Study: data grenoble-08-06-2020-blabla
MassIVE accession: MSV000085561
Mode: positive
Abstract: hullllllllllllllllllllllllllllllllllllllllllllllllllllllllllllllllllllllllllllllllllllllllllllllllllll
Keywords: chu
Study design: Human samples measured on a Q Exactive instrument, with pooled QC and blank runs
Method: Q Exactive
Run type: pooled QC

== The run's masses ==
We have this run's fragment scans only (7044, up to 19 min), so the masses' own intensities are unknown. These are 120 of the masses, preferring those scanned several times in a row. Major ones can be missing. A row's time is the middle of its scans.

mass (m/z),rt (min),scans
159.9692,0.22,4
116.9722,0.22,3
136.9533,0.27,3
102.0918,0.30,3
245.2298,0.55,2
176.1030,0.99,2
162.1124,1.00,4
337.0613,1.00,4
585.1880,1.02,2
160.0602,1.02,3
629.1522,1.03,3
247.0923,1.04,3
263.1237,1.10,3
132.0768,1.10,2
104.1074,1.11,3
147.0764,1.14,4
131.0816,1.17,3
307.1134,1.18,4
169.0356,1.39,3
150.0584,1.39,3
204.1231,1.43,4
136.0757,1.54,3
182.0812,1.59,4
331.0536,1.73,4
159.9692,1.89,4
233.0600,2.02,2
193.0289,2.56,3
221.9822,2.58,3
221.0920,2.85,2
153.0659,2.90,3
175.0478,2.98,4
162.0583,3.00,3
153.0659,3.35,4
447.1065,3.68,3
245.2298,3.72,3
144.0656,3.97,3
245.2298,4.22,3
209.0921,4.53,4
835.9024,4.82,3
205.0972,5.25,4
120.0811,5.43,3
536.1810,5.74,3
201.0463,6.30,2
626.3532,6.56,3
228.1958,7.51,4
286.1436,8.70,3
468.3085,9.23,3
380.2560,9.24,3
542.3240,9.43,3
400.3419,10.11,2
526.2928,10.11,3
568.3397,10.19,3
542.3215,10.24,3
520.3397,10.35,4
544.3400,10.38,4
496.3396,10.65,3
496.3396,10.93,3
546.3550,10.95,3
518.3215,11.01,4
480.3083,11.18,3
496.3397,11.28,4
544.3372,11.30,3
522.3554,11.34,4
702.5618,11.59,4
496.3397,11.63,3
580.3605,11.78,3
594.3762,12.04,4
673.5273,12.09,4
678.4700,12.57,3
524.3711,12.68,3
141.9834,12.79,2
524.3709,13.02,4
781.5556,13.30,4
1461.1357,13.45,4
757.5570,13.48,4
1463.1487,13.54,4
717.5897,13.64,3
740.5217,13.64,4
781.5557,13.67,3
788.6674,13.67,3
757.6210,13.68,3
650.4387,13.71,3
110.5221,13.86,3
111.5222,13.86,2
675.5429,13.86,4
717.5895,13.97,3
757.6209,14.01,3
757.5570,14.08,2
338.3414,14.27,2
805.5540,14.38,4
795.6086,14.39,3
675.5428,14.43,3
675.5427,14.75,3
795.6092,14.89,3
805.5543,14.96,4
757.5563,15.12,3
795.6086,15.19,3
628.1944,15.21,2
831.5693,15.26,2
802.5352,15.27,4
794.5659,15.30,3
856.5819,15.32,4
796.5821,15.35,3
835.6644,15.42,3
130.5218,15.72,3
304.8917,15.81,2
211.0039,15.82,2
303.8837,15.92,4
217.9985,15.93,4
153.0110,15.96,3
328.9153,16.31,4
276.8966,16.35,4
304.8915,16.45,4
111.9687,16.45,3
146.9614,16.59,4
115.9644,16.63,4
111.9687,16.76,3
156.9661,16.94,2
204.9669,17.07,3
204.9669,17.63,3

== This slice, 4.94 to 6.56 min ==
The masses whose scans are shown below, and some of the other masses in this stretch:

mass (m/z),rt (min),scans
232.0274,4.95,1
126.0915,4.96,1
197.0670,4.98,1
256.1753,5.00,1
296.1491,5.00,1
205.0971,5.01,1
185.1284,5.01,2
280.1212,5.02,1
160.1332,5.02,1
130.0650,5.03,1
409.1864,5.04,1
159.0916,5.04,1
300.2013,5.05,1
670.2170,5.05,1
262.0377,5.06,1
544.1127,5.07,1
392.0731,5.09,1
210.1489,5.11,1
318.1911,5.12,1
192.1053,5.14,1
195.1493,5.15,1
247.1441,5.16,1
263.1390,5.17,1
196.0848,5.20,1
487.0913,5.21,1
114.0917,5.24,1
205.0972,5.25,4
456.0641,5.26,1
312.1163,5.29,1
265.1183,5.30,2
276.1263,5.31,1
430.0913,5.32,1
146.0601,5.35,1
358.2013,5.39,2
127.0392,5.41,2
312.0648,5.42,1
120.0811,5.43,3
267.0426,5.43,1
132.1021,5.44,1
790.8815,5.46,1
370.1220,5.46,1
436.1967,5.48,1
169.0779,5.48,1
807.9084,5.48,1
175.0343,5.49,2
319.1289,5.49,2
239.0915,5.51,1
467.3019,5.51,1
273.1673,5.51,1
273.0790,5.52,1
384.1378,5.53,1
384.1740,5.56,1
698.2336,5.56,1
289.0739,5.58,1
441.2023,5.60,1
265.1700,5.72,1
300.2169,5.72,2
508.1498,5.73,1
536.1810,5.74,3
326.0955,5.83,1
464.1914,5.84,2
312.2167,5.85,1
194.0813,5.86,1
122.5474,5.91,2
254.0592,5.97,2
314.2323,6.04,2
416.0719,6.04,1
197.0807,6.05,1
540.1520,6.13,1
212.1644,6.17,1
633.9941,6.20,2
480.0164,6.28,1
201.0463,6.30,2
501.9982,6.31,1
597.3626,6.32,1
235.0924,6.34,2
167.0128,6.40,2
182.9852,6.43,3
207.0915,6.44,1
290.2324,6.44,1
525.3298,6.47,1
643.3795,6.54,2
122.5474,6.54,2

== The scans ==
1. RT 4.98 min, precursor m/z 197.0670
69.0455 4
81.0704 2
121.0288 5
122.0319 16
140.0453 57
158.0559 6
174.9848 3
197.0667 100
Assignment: C7H9N4O3+; most likely C7H8N4O3 as [M+H]+. No structure assigned. Estimated probability 0.97. Likely class: Imidazopyrimidines.
Structure candidates for C7H8N4O3 [M+H]+, most likely first: 1,7-dimethyluric acid, Cn1c(=O)[nH]c2[nH]c(=O)n(C)c2c1=O (0.26); 1,9-dimethyluric acid, Cn1c(=O)[nH]c2c([nH]c(=O)n2C)c1=O (0.05); 1,3-dimethyluric acid, Cn1c(=O)c2[nH]c(=O)[nH]c2n(C)c1=O (0.04); other (0.65)
Assigned peaks: m/z 197.0667 C7H9N4O3+ (precursor); m/z 158.0559 C5H8N3O3+; m/z 140.0453 C5H6N3O2+; m/z 69.0455 C3H5N2+

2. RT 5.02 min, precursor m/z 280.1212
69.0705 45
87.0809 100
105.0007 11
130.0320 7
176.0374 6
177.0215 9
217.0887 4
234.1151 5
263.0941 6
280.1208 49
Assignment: Composition C11H22NO5S+; not identified further. Estimated probability 1.00. Likely class: Carboxylic acids and derivatives.
Assigned peaks: m/z 280.1208 C11H22NO5S+ (precursor); m/z 177.0215 C6H9O4S+; m/z 176.0374 C6H10NO3S+; m/z 130.0320 C5H8NOS+; m/z 105.0007 C3H5O2S+; m/z 87.0809 C5H11O+; m/z 69.0705 C5H9+

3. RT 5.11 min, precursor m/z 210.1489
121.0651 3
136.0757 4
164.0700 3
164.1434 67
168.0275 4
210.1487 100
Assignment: Composition C12H20NO2+; not identified further. Estimated probability 0.99.
Assigned peaks: m/z 210.1487 C12H20NO2+ (precursor); m/z 164.1434 C11H18N+; m/z 136.0757 C8H10NO+; m/z 121.0651 C8H9O+

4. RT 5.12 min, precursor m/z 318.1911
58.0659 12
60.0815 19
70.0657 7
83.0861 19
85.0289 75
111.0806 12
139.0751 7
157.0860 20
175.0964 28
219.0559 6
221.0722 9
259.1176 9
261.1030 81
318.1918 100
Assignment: [M+H]+ of CAR 8:1;O2, C15H27NO6 (rule-based lipid annotation).
Assigned peaks: m/z 318.1918 C15H28NO6+ (precursor); m/z 259.1176 C12H19O6+; m/z 175.0964 C8H15O4+; m/z 157.0860 C8H13O3+; m/z 139.0751 C8H11O2+; m/z 111.0806 C7H11O+; m/z 85.0289 C4H5O2+; m/z 83.0861 C6H11+; m/z 70.0657 C4H8N+; m/z 60.0815 C3H10N+; m/z 58.0659 C3H8N+

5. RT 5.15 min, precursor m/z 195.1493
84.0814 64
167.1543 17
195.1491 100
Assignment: Composition C11H19N2O+; not identified further. Estimated probability 0.99.
Assigned peaks: m/z 195.1491 C11H19N2O+ (precursor); m/z 167.1543 C10H19N2+; m/z 84.0814 C5H10N+

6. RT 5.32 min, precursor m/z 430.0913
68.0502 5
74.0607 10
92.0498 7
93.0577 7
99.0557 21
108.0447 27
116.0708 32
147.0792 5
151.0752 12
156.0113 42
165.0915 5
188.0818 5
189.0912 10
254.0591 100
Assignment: C16H20N3O9S+; most likely C16H19N3O9S as [M+H]+. No structure assigned. Estimated probability 0.94.
Structure candidates for C16H19N3O9S [M+H]+, most likely first: Cc1cc(N(C2OC(C(=O)O)C(O)C(O)C2O)S(=O)(=O)c2ccc(N)cc2)no1 (0.43); Cc1cc(NS(=O)(=O)c2ccc(NC3OC(C(=O)O)C(O)C(O)C3O)cc2)no1 (in silico) (0.07); Cc1cc(N(C(=O)C2OC(O)C(O)C(O)C2O)S(=O)(=O)c2ccc(N)cc2)no1 (0.04); other (0.46)
Assigned peaks: m/z 254.0591 C15H10O4+•; m/z 189.0912 C12H13O2+; m/z 188.0818 C10H10N3O+; m/z 165.0915 C10H13O2+; m/z 156.0113 C6H6NO2S+; m/z 151.0752 C9H11O2+; m/z 116.0708 C5H10NO2+; m/z 108.0447 C6H6NO+; m/z 99.0557 C4H7N2O+; m/z 92.0498 C6H6N+; m/z 74.0607 C3H8NO+; m/z 68.0502 C4H6N+

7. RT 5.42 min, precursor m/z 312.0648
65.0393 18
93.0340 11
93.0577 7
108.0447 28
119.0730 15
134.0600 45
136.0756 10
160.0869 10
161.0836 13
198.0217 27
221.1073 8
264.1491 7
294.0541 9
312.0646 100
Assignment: Tentatively N4-acetyl-5-hydroxysulfamethoxazole*, CC(=O)Nc1ccc(S(=O)(=O)Nc2cc(CO)on2)cc1 (C12H13N3O5S, [M+H]+). Estimated probability 0.62.
Structure candidates for C12H13N3O5S [M+H]+, most likely first: N4-acetyl-5-hydroxysulfamethoxazole*, CC(=O)Nc1ccc(S(=O)(=O)Nc2cc(CO)on2)cc1 (0.62); other (0.38)
Assigned peaks: m/z 312.0646 C12H14N3O5S+ (precursor); m/z 198.0217 C8H8NO3S+; m/z 161.0836 C10H11NO+•; m/z 160.0869 C9H10N3+; m/z 136.0756 C8H10NO+; m/z 134.0600 C8H8NO+; m/z 119.0730 C8H9N+•; m/z 108.0447 C6H6NO+; m/z 93.0577 C6H7N+•; m/z 93.0340 C6H5O+; m/z 65.0393 C5H5+

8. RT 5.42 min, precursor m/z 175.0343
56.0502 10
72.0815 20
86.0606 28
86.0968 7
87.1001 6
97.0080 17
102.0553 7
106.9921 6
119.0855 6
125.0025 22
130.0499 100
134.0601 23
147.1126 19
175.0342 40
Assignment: Formula: undetermined. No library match.

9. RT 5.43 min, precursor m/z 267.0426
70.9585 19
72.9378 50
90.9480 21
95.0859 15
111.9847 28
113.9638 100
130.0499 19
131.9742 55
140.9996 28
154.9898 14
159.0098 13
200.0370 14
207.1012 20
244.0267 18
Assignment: Reads as inorganic or metal-containing ion. A better scan would help confirm this. Estimated probability 0.78.

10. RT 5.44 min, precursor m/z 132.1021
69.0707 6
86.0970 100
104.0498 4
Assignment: Tentatively Isoleucine, CCC(C)C(N)C(=O)O or a related isomer (C6H13NO2, [M+H]+). Estimated probability 0.53.
Assigned peaks: m/z 86.0970 C5H12N+; m/z 69.0707 C5H9+

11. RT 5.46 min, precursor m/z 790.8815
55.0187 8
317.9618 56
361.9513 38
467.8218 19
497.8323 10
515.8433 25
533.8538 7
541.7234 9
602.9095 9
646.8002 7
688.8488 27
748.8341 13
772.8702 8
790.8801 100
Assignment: Formula: undetermined. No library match.

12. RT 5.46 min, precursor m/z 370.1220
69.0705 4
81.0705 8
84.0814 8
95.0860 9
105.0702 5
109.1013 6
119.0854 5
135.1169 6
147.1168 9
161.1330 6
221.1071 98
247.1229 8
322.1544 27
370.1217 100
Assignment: C19H20N3O3S+; most likely C19H19N3O3S as [M+H]+. No structure assigned.

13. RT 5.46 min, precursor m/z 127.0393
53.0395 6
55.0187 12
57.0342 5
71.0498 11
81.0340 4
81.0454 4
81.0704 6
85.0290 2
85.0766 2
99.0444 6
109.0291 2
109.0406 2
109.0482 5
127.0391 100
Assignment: Mass differences fit H2O to 109.0291, CO to 99.0444, CH2O2 to 81.0340, C2H2O3 to 53.0395. By mass alone: 109.0291 C6H5O2+, 99.0444 C5H7O2+, 85.0290 C4H5O2+, 81.0454 C4H5N2+, 81.0340 C5H5O+, 71.0498 C4H7O+, 57.0342 C3H5O+. Formula: undetermined. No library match.

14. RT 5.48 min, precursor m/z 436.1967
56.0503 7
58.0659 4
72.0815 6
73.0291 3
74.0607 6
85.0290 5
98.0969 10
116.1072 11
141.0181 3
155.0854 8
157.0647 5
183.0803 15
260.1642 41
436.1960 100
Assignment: Composition C22H30NO8+; not identified further. Estimated probability 1.00.
Assigned peaks: m/z 436.1960 C22H30NO8+ (precursor); m/z 183.0803 C13H11O+; m/z 157.0647 C11H9O+; m/z 155.0854 C12H11+; m/z 141.0181 C6H5O4+; m/z 116.1072 C6H14NO+; m/z 98.0969 C6H12N+; m/z 85.0290 C4H5O2+; m/z 74.0607 C3H8NO+; m/z 73.0291 C3H5O2+; m/z 72.0815 C4H10N+; m/z 58.0659 C3H8N+; m/z 56.0503 C3H6N+

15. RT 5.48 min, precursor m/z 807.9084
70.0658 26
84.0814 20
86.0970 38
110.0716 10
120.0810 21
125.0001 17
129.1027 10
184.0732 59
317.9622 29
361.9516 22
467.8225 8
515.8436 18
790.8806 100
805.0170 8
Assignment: By mass alone: 129.1027 C6H13N2O+, 120.0810 C8H10N+, 110.0716 C5H8N3+, 86.0970 C5H12N+, 84.0814 C5H10N+, 70.0658 C4H8N+. Formula: undetermined. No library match.

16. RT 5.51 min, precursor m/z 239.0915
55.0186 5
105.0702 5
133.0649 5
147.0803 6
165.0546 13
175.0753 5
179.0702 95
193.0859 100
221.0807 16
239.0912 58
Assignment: C12H15O5+; most likely C12H14O5 as [M+H]+. No structure assigned. Estimated probability 0.80.
Structure candidates for C12H14O5 [M+H]+, most likely first: 3-carboxy-4-methyl-5-propylene-2-furanpropanoic acid, CC=Cc1oc(CCC(=O)O)c(C(=O)O)c1C (0.40); 3,4-dimethyl-5-carboxyethyl-2-furanacrylic acid, Cc1c(C=CC(=O)O)oc(CCC(=O)O)c1C (0.05); other (0.55)
Assigned peaks: m/z 239.0912 C12H15O5+ (precursor); m/z 221.0807 C12H13O4+; m/z 193.0859 C11H13O3+; m/z 179.0702 C10H11O3+; m/z 175.0753 C11H11O2+; m/z 165.0546 C9H9O3+; m/z 147.0803 C10H11O+; m/z 133.0649 C9H9O+; m/z 105.0702 C8H9+; m/z 55.0186 C3H3O+

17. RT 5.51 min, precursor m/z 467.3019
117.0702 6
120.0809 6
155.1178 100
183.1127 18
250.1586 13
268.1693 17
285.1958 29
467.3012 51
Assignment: Tentatively CC(C)C(C(=O)NC(Cc1ccccc1)CC(O)C(N)Cc1ccccc1)N1CCCNC1=O (C27H38N4O3, [M+H]+). Estimated probability 0.56.
Structure candidates for C27H38N4O3 [M+H]+, most likely first: CC(C)C(C(=O)NC(Cc1ccccc1)CC(O)C(N)Cc1ccccc1)N1CCCNC1=O (0.56); other (0.44)
Assigned peaks: m/z 467.3012 C27H39N4O3+ (precursor); m/z 268.1693 C16H20N4+•; m/z 183.1127 C9H15N2O2+; m/z 155.1178 C8H15N2O+; m/z 120.0809 C8H10N+; m/z 117.0702 C9H9+

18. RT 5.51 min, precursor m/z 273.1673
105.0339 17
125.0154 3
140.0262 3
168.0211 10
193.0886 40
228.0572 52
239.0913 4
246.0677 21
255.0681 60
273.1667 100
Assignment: Composition C12H26NaO5+; not identified further. This ion alone may not settle the call.

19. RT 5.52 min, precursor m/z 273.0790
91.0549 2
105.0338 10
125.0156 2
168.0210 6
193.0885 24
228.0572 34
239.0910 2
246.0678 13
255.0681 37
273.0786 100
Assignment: C15H14ClN2O+; most likely C15H13ClN2O as [M+H]+. No structure assigned.

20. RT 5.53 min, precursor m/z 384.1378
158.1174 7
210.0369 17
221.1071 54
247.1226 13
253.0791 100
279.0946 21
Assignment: Composition C20H22N3O3S+; not identified further. A better scan would help confirm this.

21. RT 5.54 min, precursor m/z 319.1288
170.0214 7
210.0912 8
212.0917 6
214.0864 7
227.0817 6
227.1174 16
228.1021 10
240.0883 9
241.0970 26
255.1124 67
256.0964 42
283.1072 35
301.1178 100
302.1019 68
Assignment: Composition C16H19N2O5+; not identified further.

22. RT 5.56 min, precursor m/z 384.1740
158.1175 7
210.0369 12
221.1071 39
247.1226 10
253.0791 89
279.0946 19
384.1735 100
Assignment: C21H25N3O2S, seen as [M+H]+; assigned to Quetiapine, OCCOCCN1CCN(C2=Nc3ccccc3Sc3ccccc32)CC1.

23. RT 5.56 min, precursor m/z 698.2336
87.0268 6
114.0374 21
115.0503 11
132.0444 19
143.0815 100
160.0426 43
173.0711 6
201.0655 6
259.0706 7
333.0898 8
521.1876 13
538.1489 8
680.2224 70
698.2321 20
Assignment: Tentative composition C29H40N5O13S+. Estimated probability 0.69.
Assigned peaks: m/z 698.2321 C29H40N5O13S+ (precursor); m/z 521.1876 C27H29N4O5S+; m/z 333.0898 C7H17N4O11+; m/z 173.0711 C10H9N2O+; m/z 160.0426 C6H10NO2S+; m/z 143.0815 C6H11N2O2+; m/z 132.0444 C8H6NO+; m/z 115.0503 C4H7N2O2+; m/z 114.0374 C5H8NS+; m/z 87.0268 C4H7S+

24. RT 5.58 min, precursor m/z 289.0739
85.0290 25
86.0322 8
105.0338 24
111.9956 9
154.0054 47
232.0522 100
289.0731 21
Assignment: [M+H]+ of C15H13ClN2O2, probably 2-amino-N-(2-benzoyl-4-chlorophenyl)acetamide, NCC(=O)Nc1ccc(Cl)cc1C(=O)c1ccccc1. Estimated probability 0.71.
Structure candidates for C15H13ClN2O2 [M+H]+, most likely first: 2-amino-N-(2-benzoyl-4-chlorophenyl)acetamide, NCC(=O)Nc1ccc(Cl)cc1C(=O)c1ccccc1 (0.71); other (0.29)
Assigned peaks: m/z 289.0731 C15H14ClN2O2+ (precursor); m/z 232.0522 C13H11ClNO+ (*Nc1ccc(Cl)cc1C(=O)c1ccccc1); m/z 154.0054 C7H5ClNO+; m/z 111.9956 C5H3ClN+; m/z 105.0338 C7H5O+ benzoyl; m/z 85.0290 C4H5O2+

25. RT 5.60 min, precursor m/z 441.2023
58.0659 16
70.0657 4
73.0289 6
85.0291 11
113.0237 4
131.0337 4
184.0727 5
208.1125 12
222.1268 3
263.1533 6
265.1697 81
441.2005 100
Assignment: By mass alone: 85.0291 C4H5O2+, 73.0289 C3H5O2+, 70.0657 C4H8N+. Formula: undetermined. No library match.

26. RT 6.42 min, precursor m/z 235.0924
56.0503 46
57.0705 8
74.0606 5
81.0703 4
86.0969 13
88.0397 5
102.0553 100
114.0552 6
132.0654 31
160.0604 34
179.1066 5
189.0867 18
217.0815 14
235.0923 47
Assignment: Tentatively Ethylenediaminetriacetic acid, O=C(O)CNCCN(CC(=O)O)CC(=O)O (C8H14N2O6, [M+H]+). Estimated probability 0.70.
Structure candidates for C8H14N2O6 [M+H]+, most likely first: Ethylenediaminetriacetic acid, O=C(O)CNCCN(CC(=O)O)CC(=O)O (0.70); other (0.30)
Assigned peaks: m/z 235.0923 C8H15N2O6+ (precursor); m/z 189.0867 C7H13N2O4+; m/z 160.0604 C6H10NO4+; m/z 132.0654 C5H10NO3+; m/z 114.0552 C5H8NO2+; m/z 102.0553 C4H8NO2+; m/z 88.0397 C3H6NO2+; m/z 86.0969 C5H12N+; m/z 81.0703 C6H9+; m/z 74.0606 C3H8NO+; m/z 57.0705 C4H9+; m/z 56.0503 C3H6N+

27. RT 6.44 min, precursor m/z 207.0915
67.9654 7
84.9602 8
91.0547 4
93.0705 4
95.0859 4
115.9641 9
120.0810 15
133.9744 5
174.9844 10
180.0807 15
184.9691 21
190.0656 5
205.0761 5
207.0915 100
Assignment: Tentative composition C14H11N2+.

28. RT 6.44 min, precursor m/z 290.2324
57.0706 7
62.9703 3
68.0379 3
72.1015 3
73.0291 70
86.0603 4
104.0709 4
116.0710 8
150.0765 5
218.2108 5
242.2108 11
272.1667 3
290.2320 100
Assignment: Tentative composition C15H32NO4+. Estimated probability 0.70.
Assigned peaks: m/z 290.2320 C15H32NO4+ (precursor); m/z 150.0765 C5H12NO4+; m/z 116.0710 C5H10NO2+; m/z 104.0709 C4H10NO2+; m/z 86.0603 C4H8NO+; m/z 73.0291 C3H5O2+; m/z 57.0706 C4H9+

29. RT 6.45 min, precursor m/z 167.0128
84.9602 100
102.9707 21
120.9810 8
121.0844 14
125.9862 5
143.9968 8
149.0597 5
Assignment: Reads as inorganic or metal-containing ion. Estimated probability 0.80.

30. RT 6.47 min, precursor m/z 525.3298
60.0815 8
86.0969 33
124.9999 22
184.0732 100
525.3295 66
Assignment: Probably PC 16:1, C24H46NO8P, as [M+NH4]+. Estimated probability 0.80.
Assigned peaks: m/z 525.3295 C24H50N2O8P+ (precursor); m/z 184.0732 C5H15NO4P+; m/z 124.9999 C2H6O4P+; m/z 86.0969 C5H12N+; m/z 60.0815 C3H10N+

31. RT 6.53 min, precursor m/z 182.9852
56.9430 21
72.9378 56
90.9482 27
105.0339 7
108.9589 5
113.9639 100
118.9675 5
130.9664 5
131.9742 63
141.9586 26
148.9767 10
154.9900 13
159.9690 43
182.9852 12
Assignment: Reads as inorganic or metal-containing ion. Estimated probability 0.80.

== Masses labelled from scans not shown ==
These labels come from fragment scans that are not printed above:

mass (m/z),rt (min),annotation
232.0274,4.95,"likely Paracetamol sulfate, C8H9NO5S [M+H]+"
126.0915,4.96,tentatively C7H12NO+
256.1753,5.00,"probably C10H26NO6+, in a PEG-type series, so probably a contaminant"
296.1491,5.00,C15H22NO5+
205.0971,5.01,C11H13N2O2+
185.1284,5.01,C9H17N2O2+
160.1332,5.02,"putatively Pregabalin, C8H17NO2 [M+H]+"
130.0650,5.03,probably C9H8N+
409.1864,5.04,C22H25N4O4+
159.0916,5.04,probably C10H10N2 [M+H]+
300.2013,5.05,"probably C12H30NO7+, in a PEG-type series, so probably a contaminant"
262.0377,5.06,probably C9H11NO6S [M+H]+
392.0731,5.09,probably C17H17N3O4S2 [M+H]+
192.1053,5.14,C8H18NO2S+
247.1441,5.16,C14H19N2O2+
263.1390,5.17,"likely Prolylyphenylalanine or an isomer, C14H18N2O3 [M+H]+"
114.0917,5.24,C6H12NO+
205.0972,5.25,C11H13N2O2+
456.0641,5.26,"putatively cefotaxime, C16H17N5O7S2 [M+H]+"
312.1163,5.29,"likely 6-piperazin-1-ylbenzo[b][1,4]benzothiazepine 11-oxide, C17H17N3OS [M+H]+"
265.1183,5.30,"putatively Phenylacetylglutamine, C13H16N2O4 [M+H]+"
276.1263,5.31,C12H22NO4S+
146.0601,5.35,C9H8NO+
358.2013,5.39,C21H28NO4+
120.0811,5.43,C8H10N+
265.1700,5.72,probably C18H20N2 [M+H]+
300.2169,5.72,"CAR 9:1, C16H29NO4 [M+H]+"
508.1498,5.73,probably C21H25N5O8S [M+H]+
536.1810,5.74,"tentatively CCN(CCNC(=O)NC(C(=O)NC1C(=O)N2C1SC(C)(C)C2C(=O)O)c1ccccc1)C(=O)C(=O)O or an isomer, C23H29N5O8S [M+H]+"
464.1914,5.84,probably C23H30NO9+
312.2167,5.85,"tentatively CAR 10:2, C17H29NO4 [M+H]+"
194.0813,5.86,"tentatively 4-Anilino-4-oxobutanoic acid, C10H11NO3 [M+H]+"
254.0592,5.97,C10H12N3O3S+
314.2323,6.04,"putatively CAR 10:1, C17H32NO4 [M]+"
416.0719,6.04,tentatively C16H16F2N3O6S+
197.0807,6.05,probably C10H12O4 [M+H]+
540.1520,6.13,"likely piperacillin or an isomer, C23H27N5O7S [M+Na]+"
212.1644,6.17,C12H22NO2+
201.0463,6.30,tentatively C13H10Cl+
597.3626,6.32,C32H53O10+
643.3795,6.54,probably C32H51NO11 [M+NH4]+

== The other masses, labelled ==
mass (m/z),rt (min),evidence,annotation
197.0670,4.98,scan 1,probably C7H8N4O3 [M+H]+
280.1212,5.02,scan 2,C11H22NO5S+
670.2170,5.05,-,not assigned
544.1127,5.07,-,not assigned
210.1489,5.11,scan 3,C12H20NO2+
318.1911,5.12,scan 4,"CAR 8:1;O2, C15H27NO6 [M+H]+"
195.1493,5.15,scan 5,C11H19N2O+
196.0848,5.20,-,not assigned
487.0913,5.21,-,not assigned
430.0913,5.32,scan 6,probably C16H19N3O9S [M+H]+
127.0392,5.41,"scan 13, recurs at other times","not assigned (perhaps background, or a peak's tail)"
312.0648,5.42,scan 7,probably C12H13N3O5S [M+H]+
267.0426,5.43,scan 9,probably an inorganic or metal-containing ion
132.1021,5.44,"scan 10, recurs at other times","tentatively Isoleucine or an isomer, C6H13NO2 [M+H]+ (perhaps background, or a peak's tail)"
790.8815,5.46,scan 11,not assigned
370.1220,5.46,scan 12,probably C19H19N3O3S [M+H]+
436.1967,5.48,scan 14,C22H30NO8+
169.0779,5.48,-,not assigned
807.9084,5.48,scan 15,not assigned
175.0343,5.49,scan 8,not assigned
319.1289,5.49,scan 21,probably C16H19N2O5+
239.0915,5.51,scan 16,probably C12H14O5 [M+H]+
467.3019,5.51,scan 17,"tentatively CC(C)C(C(=O)NC(Cc1ccccc1)CC(O)C(N)Cc1ccccc1)N1CCCNC1=O, C27H38N4O3 [M+H]+"
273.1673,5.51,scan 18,probably C12H26NaO5+
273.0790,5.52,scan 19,probably C15H13ClN2O [M+H]+
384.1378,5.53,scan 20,probably C20H22N3O3S+
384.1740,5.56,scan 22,"likely Quetiapine, C21H25N3O2S [M+H]+"
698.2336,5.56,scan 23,tentatively C29H40N5O13S+
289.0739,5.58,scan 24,"likely 2-amino-N-(2-benzoyl-4-chlorophenyl)acetamide, C15H13ClN2O2 [M+H]+"
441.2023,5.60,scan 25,not assigned
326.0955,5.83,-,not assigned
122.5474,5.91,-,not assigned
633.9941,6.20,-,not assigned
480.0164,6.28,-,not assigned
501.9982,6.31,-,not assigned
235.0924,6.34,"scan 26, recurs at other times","tentatively Ethylenediaminetriacetic acid, C8H14N2O6 [M+H]+ (perhaps background, or a peak's tail)"
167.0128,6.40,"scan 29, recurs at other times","probably an inorganic or metal-containing ion (perhaps background, or a peak's tail)"
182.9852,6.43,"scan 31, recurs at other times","probably an inorganic or metal-containing ion (perhaps background, or a peak's tail)"
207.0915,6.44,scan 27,tentatively C14H11N2+
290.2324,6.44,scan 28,tentatively C15H32NO4+
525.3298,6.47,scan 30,"likely PC 16:1, C24H46NO8P [M+NH4]+"
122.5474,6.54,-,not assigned